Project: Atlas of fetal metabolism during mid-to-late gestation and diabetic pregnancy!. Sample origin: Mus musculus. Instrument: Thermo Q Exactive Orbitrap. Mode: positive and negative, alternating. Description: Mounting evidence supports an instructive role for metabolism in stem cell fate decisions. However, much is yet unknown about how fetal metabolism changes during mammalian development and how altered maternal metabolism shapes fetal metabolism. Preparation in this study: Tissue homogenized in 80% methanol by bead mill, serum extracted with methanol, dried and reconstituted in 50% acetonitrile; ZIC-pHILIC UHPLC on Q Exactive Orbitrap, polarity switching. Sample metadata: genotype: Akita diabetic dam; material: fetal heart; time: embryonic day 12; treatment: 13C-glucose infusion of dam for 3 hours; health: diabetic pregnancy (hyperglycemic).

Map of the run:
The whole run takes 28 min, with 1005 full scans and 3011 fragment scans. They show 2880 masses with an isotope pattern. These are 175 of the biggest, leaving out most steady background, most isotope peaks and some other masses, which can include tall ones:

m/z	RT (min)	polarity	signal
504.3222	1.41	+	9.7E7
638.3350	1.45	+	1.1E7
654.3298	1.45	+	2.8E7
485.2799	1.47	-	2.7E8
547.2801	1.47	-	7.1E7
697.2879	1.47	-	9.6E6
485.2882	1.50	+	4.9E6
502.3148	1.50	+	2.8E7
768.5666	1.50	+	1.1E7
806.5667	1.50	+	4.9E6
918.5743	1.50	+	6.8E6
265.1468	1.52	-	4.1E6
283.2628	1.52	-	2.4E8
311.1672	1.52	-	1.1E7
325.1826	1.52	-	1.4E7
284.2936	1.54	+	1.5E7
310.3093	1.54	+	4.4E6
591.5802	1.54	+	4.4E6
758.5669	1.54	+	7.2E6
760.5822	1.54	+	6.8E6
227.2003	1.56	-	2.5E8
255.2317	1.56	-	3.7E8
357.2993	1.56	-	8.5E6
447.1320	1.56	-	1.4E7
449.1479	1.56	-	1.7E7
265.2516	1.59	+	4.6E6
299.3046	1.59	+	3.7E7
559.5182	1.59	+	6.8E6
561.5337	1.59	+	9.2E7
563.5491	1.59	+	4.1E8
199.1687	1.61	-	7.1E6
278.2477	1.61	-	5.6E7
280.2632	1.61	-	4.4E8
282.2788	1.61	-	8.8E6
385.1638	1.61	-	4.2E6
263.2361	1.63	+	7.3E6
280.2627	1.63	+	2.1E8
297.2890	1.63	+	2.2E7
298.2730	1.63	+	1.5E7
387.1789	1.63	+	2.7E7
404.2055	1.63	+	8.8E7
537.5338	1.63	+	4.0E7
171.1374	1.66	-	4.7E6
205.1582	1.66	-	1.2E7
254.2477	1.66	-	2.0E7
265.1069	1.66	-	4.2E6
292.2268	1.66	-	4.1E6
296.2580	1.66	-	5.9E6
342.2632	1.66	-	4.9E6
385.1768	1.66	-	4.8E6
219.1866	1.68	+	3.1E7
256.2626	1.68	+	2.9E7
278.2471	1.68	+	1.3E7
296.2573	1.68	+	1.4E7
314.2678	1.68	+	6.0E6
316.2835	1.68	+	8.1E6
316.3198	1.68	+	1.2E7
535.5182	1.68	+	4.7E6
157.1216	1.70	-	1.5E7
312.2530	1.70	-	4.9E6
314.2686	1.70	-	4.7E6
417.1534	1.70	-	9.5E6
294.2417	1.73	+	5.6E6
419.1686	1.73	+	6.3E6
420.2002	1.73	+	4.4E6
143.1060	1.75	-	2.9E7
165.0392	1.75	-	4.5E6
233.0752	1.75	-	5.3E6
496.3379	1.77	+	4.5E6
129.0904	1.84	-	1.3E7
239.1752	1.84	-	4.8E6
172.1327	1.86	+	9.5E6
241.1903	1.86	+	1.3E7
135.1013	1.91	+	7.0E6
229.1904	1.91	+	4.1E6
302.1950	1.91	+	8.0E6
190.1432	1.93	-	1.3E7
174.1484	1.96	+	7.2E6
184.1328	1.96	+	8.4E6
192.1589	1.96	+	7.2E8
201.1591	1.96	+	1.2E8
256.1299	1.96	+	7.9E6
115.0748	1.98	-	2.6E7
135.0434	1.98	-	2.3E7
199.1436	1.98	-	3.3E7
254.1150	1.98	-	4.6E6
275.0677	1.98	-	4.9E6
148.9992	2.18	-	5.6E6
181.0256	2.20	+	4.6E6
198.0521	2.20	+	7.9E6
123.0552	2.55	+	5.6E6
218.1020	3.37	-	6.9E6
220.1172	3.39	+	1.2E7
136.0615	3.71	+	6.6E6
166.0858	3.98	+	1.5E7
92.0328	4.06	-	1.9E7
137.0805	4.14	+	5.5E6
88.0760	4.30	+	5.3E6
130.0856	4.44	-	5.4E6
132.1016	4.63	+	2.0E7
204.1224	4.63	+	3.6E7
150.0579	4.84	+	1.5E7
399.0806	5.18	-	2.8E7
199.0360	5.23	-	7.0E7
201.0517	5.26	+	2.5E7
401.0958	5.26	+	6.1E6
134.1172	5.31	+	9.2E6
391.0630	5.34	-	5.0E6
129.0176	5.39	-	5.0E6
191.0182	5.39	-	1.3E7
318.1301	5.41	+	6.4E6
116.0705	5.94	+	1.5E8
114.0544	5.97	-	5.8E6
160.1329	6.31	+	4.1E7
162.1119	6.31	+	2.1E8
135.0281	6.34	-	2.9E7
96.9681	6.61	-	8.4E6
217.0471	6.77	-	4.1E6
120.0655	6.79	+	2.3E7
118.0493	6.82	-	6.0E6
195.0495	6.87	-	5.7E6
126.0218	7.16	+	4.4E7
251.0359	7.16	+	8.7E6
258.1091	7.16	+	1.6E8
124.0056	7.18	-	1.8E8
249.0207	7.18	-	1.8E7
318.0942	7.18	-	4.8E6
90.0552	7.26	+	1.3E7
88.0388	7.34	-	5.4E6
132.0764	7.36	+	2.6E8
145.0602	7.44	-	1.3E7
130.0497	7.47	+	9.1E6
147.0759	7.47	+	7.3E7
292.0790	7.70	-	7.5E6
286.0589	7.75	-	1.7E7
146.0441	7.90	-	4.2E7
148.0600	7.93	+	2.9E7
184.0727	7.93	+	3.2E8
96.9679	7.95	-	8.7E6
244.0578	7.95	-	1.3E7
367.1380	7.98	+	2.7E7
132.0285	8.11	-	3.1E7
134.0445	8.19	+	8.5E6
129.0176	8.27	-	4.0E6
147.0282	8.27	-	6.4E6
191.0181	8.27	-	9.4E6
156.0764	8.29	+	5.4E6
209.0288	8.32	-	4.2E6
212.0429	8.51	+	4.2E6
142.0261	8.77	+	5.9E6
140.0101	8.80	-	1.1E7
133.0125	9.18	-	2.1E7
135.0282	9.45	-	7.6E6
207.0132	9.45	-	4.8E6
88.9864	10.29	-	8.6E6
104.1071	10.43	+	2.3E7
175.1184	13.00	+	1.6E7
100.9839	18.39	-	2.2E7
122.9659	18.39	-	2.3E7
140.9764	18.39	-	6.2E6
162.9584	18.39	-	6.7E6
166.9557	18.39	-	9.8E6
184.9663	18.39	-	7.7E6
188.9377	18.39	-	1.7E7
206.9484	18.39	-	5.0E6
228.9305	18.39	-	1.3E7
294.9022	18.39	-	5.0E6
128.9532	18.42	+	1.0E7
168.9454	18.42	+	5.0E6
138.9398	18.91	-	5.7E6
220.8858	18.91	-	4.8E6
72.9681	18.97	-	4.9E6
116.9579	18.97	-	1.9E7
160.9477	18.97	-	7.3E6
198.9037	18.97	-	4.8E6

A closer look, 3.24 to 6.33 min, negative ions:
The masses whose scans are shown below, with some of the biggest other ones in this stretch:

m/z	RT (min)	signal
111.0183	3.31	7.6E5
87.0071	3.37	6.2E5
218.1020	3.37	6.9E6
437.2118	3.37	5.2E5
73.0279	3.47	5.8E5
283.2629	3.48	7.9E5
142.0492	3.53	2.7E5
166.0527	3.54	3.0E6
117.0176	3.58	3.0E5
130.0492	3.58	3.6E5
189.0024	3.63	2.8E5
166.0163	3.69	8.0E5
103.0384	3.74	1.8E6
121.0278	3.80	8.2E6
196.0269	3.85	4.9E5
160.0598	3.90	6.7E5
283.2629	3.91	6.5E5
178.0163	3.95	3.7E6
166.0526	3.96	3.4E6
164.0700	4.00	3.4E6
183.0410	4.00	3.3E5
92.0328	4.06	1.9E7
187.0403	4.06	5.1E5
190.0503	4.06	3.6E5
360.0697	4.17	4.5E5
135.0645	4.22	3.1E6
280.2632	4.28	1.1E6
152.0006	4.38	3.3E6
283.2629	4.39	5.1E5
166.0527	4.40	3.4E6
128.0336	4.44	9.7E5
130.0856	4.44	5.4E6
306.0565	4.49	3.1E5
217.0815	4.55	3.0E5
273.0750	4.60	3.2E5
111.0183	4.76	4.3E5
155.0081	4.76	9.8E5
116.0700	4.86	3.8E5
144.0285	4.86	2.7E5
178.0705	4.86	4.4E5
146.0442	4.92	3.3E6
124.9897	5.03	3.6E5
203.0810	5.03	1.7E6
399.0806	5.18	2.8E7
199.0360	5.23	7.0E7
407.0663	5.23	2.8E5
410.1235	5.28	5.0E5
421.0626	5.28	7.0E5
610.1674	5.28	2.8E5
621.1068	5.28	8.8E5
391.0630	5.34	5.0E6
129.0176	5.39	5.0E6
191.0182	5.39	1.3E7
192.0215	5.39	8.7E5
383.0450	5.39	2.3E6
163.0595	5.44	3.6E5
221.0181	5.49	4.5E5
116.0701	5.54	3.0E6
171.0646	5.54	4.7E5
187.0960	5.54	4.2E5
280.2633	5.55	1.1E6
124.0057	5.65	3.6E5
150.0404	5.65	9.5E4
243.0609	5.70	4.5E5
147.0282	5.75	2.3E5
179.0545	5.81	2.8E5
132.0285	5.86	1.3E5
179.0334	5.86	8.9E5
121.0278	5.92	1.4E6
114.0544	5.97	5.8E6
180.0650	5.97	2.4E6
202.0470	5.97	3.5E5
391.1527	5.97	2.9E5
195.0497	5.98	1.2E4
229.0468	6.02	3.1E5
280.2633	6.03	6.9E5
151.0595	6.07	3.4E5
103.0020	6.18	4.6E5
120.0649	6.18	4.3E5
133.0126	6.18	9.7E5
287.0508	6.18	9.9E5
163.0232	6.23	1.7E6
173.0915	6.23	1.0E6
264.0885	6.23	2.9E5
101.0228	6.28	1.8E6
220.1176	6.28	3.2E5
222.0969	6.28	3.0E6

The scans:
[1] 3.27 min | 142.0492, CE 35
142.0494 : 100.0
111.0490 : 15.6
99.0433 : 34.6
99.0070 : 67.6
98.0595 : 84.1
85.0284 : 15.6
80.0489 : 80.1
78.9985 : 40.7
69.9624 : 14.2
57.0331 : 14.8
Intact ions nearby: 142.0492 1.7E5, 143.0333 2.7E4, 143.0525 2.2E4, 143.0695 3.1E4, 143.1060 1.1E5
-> Neutral losses: HNCO to 99.0433, CO2 to 98.0595.

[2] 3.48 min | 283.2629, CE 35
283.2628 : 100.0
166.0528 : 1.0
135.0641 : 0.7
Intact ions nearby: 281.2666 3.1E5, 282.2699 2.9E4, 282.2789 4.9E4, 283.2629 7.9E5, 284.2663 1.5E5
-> The ion is C18H35O2-. This scan alone may not settle the call.

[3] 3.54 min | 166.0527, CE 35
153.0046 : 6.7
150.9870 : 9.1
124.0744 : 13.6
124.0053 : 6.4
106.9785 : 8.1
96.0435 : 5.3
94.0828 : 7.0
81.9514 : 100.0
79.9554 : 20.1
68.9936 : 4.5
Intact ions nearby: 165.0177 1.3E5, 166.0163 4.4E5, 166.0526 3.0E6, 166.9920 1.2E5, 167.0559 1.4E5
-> Reads as inorganic or metal-containing ion.

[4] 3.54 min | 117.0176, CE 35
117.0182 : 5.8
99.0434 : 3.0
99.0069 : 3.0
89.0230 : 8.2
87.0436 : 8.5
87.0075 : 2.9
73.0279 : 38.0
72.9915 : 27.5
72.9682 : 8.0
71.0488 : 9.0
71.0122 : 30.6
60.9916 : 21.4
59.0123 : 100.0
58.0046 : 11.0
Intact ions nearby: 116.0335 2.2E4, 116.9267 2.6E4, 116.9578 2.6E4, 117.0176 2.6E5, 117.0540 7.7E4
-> Neutral losses: CO2 to 73.0279, CH2O2 to 71.0122.

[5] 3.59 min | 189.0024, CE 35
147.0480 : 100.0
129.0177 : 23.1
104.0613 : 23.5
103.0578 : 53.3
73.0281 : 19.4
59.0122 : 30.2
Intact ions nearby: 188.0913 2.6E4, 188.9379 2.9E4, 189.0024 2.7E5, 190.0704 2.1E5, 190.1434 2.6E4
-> Ion formula probably C6H5O7-. This scan alone may not settle the call. Much of the strong signal is not assigned to this ion.

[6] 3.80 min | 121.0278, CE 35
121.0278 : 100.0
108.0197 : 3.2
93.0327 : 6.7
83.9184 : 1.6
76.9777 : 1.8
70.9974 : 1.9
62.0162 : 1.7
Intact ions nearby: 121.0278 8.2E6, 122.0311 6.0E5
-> Neutral losses: CO to 93.0327. Fragments with one fitting formula: 108.0197 C4H2N3O-.

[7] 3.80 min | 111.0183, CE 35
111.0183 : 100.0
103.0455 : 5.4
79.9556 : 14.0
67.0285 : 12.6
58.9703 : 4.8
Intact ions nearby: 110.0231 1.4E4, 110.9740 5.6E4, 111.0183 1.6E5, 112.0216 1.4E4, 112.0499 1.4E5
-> Reads as inorganic or metal-containing ion. This scan alone may not settle the call.

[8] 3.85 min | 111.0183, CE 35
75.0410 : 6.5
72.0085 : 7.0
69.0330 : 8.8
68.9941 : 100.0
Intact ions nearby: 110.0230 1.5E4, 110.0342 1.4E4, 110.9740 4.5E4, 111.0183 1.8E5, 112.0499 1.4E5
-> Reads as inorganic or metal-containing ion. This scan alone may not settle the call.

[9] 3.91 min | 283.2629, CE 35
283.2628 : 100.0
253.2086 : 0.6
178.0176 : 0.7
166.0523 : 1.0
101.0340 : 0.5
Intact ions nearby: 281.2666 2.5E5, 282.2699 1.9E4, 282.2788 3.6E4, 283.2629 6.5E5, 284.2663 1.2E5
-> Ion formula probably C18H35O2-.

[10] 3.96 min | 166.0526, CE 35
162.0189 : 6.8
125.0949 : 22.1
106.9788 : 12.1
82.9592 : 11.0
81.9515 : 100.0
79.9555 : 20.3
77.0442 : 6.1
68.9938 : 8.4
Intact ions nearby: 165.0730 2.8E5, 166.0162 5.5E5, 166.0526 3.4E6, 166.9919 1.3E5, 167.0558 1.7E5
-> Reads as inorganic or metal-containing ion. This scan alone may not settle the call.

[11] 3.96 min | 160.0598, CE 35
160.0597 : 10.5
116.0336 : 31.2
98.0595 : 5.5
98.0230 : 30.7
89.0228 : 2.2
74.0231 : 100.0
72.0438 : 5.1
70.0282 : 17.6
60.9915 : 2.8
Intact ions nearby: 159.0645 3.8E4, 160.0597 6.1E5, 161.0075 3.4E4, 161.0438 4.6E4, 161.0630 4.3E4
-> Likely N-acetyl-threonine, CC(=O)NC(C(=O)O)C(C)O (C6H11NO4, [M-H]-). Much of the strong signal is not assigned to this ion.

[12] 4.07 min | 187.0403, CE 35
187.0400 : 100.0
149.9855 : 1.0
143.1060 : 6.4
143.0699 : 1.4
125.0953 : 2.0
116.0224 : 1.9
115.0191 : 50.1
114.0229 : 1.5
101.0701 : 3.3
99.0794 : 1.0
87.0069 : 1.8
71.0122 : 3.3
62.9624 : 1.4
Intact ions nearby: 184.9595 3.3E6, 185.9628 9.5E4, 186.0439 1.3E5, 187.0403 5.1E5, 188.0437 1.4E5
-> Formula candidates: C11H7O3- 0.22.

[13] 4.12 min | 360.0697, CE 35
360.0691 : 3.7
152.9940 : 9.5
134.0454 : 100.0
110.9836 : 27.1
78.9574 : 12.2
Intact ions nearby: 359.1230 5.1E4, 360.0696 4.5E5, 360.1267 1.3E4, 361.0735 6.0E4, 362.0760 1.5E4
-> Likely COP(=O)(O)OCC1OC(n2cnc3c(N)ncnc32)C(O)C1O (C11H16N5O7P, [M-H]-).
Structure candidates for C11H16N5O7P [M-H]-, most likely first: COP(=O)(O)OCC1OC(n2cnc3c(N)ncnc32)C(O)C1O 72%; COP(=O)(O)OC1C(CO)OC(n2cnc3c(N)ncnc32)C1O 3%; other 25%
Assigned peaks: m/z 360.0691 C11H15N5O7P- precursor; m/z 134.0454 C4H8NO4-

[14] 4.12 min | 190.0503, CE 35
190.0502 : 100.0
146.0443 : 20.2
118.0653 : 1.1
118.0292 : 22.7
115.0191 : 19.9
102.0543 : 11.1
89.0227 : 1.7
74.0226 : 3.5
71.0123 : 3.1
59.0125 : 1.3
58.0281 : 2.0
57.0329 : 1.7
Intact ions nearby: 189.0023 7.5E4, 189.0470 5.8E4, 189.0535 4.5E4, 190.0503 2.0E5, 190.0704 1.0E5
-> Ion formula probably C10H8NO3-. This scan alone may not settle the call.
Assigned peaks: m/z 190.0502 C10H8NO3- precursor; m/z 118.0292 C7H4NO- (C3H4O2 lost)

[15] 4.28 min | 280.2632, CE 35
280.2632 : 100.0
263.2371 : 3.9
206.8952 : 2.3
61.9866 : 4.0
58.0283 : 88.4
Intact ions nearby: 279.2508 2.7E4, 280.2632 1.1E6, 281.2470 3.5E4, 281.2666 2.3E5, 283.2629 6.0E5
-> The ion is C18H34NO-.

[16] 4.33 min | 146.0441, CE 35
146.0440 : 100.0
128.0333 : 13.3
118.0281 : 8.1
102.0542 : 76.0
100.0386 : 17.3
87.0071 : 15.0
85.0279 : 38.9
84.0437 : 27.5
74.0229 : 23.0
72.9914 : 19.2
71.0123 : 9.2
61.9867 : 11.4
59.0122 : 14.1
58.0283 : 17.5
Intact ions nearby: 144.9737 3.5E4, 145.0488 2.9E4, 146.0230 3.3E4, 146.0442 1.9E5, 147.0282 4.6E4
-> Neutral losses: H2O to 128.0333, CO2 to 102.0542, CH2O2 to 100.0386, C2H5NO2 to 71.0123.

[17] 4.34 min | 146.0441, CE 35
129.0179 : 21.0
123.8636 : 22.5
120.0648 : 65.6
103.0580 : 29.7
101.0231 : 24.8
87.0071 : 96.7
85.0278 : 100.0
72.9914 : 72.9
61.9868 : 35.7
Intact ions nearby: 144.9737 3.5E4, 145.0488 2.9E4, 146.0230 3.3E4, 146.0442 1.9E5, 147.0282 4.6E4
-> Neutral losses: NH3 to 129.0179, CH3NO to 101.0231.

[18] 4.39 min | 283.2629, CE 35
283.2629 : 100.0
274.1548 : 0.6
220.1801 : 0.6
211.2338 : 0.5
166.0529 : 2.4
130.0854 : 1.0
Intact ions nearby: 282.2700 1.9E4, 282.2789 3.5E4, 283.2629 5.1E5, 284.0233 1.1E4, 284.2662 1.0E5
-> Ion formula probably C18H35O2-.

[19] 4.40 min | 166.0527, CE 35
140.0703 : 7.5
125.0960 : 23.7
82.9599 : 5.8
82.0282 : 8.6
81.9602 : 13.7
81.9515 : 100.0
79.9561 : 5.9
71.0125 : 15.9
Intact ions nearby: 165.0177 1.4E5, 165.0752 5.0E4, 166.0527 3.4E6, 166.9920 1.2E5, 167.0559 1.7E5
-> Reads as inorganic or metal-containing ion.

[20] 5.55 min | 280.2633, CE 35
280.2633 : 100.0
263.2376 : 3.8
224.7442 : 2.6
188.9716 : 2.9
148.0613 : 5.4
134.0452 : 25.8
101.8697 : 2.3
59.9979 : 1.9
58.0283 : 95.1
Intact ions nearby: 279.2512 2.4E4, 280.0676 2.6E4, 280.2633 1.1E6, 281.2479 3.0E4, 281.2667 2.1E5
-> Ion formula probably C18H34NO-. This scan alone may not settle the call. Much of the strong signal is not assigned to this ion.

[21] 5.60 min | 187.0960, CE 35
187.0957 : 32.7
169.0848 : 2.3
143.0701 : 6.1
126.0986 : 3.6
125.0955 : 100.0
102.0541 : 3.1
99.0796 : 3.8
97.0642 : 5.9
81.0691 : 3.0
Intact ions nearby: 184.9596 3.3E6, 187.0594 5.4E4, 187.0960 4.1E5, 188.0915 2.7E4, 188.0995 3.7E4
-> The ion is C9H15O4-. This scan alone may not settle the call. Much of the strong signal is not assigned to this ion.

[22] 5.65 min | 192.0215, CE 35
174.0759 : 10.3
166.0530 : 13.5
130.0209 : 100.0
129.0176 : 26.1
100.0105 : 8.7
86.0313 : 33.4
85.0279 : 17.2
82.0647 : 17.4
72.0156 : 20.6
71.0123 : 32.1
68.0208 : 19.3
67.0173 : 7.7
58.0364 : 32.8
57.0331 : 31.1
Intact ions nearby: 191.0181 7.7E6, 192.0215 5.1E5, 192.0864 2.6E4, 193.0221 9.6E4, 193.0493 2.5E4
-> Ion formula probably C6H7O7-. The selected precursor is its M+1 isotope peak.

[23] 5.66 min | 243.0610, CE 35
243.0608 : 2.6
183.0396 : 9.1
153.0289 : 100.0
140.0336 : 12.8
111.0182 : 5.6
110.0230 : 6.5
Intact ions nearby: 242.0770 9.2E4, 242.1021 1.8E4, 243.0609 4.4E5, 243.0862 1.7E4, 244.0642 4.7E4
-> Pseudouridine, C9H12N2O6, [M-H]-, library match (level 2). SMILES OCC1OC(c2cnc(O)nc2O)C(O)C1O

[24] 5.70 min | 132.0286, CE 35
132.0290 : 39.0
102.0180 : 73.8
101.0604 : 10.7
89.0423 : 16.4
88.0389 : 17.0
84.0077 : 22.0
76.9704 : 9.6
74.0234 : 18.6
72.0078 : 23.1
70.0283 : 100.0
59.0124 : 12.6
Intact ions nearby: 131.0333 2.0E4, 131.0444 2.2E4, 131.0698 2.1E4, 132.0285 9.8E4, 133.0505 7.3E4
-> Neutral losses: CH2O to 102.0180, CO2 to 88.0389, C2H4O2 to 72.0078.

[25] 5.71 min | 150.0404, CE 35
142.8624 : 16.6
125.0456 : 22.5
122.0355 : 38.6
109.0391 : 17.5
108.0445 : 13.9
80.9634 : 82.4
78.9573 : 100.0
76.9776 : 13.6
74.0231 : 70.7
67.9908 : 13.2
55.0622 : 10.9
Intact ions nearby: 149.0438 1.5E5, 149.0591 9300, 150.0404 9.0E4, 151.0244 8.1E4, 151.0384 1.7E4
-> Ion formula probably C4H8NO5-. This scan alone may not settle the call. Much of the strong signal is not assigned to this ion.

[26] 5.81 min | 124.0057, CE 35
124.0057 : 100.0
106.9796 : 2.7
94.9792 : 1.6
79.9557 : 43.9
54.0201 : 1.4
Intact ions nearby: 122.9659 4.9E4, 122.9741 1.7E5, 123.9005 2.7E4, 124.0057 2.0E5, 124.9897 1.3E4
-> Reads as inorganic or metal-containing ion.

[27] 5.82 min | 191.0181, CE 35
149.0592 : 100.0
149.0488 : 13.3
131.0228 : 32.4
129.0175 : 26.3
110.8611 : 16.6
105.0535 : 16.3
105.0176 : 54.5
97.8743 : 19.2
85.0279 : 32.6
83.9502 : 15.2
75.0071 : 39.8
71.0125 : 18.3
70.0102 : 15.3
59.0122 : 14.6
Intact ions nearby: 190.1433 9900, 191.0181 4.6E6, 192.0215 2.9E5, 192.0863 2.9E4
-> Ion formula probably C6H7O7-. This scan alone may not settle the call. Much of the strong signal is not assigned to this ion.

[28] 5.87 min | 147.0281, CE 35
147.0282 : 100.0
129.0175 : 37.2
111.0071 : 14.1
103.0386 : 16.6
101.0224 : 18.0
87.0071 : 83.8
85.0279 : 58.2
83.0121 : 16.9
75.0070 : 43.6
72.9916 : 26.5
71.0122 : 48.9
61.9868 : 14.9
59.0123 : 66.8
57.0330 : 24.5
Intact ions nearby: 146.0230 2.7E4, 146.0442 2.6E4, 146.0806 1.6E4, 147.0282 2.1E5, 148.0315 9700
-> Neutral losses: H2O to 129.0175, CH2O2 to 101.0224, C2H4O2 to 87.0071, CH2O2 + H2O to 83.0121.

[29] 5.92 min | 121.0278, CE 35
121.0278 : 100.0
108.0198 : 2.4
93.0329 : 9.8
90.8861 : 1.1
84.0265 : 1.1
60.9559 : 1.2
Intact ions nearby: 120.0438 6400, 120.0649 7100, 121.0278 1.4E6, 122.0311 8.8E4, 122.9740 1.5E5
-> Neutral losses: CO to 93.0329. Fragments with one fitting formula: 108.0198 C4H2N3O-.

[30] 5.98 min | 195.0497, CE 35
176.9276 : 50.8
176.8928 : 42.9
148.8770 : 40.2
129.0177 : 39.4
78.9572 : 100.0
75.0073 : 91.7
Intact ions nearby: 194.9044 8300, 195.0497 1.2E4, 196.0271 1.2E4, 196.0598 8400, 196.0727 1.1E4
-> Ion formula probably C6H11O7-. This scan alone may not settle the call. Much of the strong signal is not assigned to this ion.

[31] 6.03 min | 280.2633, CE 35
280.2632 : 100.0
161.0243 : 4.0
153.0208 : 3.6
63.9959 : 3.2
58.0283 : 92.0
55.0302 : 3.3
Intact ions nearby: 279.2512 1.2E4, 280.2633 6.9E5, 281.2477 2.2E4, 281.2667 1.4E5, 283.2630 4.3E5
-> Ion formula probably C18H34NO-.

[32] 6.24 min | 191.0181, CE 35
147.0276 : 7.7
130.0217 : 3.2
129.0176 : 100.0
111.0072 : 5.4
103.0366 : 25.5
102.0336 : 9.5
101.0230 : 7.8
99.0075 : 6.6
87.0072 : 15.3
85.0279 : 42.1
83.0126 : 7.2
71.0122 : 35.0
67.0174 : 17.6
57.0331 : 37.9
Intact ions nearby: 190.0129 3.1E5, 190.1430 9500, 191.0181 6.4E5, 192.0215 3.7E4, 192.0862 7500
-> The ion is C6H7O7-. Much of the strong signal is not assigned to this ion.

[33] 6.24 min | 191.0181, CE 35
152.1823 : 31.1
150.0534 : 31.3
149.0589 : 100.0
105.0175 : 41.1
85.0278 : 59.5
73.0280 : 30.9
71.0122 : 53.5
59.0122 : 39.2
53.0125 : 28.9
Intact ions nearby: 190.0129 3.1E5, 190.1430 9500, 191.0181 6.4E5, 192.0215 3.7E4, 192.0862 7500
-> The ion is C6H7O7-. This scan alone may not settle the call. Much of the strong signal is not assigned to this ion.

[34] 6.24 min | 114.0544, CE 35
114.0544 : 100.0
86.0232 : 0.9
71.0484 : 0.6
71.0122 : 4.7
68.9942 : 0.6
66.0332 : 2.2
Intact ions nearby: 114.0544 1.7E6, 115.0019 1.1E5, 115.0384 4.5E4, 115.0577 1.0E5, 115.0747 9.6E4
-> Neutral losses: C2H4 to 86.0232, HNCO to 71.0484.

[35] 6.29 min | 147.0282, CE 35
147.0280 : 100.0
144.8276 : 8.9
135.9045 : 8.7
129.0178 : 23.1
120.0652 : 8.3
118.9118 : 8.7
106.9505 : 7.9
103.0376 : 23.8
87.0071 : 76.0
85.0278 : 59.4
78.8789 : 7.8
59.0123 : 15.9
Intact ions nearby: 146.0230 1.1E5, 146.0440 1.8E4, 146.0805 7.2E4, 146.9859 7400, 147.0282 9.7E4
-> Neutral losses: H2O to 129.0178, C2H4O2 to 87.0071.

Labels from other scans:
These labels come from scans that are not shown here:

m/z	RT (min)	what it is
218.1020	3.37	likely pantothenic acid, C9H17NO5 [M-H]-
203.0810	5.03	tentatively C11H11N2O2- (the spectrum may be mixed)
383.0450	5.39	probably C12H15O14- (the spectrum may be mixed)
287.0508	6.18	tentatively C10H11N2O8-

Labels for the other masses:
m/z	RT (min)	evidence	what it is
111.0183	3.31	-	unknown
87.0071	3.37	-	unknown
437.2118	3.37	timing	probably [2M-H]- of the molecule that gives 218.1020 (likely pantothenic acid)
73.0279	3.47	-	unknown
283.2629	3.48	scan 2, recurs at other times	probably C18H35O2- (perhaps background, or a peak's tail)
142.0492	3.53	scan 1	unknown
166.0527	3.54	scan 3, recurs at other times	probably an inorganic or metal-containing ion (perhaps background, or a peak's tail)
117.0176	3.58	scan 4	unknown
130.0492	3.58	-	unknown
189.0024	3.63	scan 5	tentatively C6H5O7- (the spectrum may be mixed)
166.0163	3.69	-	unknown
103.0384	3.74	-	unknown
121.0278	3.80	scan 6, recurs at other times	unknown (perhaps background, or a peak's tail)
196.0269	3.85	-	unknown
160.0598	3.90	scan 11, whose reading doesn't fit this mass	unknown
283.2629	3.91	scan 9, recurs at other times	tentatively C18H35O2- (perhaps background, or a peak's tail)
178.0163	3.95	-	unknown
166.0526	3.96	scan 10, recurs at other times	probably an inorganic or metal-containing ion (perhaps background, or a peak's tail)
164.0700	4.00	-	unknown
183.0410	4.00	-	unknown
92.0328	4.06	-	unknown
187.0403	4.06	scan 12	unknown
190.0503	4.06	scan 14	tentatively C10H8NO3-
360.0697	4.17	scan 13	likely COP(=O)(O)OCC1OC(n2cnc3c(N)ncnc32)C(O)C1O, C11H16N5O7P [M-H]-
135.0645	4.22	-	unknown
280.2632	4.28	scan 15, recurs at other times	probably C18H34NO- (perhaps background, or a peak's tail)
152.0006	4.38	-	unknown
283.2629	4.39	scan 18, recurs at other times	tentatively C18H35O2- (perhaps background, or a peak's tail)
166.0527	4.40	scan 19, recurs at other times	probably an inorganic or metal-containing ion (perhaps background, or a peak's tail)
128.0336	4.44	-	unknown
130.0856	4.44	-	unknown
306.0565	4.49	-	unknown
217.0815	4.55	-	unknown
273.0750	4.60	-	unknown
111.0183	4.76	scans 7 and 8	probably an inorganic or metal-containing ion
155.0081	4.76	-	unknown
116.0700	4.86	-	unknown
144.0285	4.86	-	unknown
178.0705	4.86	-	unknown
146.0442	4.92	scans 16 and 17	unknown
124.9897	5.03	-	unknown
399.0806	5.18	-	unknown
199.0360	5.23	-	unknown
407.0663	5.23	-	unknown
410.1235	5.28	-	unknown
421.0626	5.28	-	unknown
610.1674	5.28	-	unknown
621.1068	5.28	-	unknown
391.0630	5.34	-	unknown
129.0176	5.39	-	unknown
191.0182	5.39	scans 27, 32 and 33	tentatively C6H7O7- (the spectrum may be mixed)
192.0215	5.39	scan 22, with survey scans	probably an isotope peak of 191.0182
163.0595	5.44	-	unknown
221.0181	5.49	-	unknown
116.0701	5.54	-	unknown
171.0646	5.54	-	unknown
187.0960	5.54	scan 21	probably C9H15O4- (the spectrum may be mixed)
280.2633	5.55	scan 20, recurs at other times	tentatively C18H34NO- (the spectrum may be mixed) (perhaps background, or a peak's tail)
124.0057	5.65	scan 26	probably an inorganic or metal-containing ion
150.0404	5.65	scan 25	tentatively C4H8NO5- (the spectrum may be mixed)
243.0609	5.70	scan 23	putatively Pseudouridine, C9H12N2O6 [M-H]-
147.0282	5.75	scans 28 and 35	unknown
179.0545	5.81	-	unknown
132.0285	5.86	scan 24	unknown
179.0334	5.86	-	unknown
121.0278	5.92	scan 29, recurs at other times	unknown (perhaps background, or a peak's tail)
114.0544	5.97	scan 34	unknown
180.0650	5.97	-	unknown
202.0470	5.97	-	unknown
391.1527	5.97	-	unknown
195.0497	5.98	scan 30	tentatively C6H11O7- (the spectrum may be mixed)
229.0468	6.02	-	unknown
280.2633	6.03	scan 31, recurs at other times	tentatively C18H34NO- (perhaps background, or a peak's tail)
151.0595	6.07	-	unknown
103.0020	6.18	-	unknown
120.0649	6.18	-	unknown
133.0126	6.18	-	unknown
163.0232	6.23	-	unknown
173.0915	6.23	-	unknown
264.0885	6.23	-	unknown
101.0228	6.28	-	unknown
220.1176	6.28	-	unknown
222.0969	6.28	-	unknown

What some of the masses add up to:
- At 3.37 min, 2 masses probably come from one molecule, likely pantothenic acid (C9H17NO5): 218.1020 [M-H]- and 437.2118 [2M-H]-.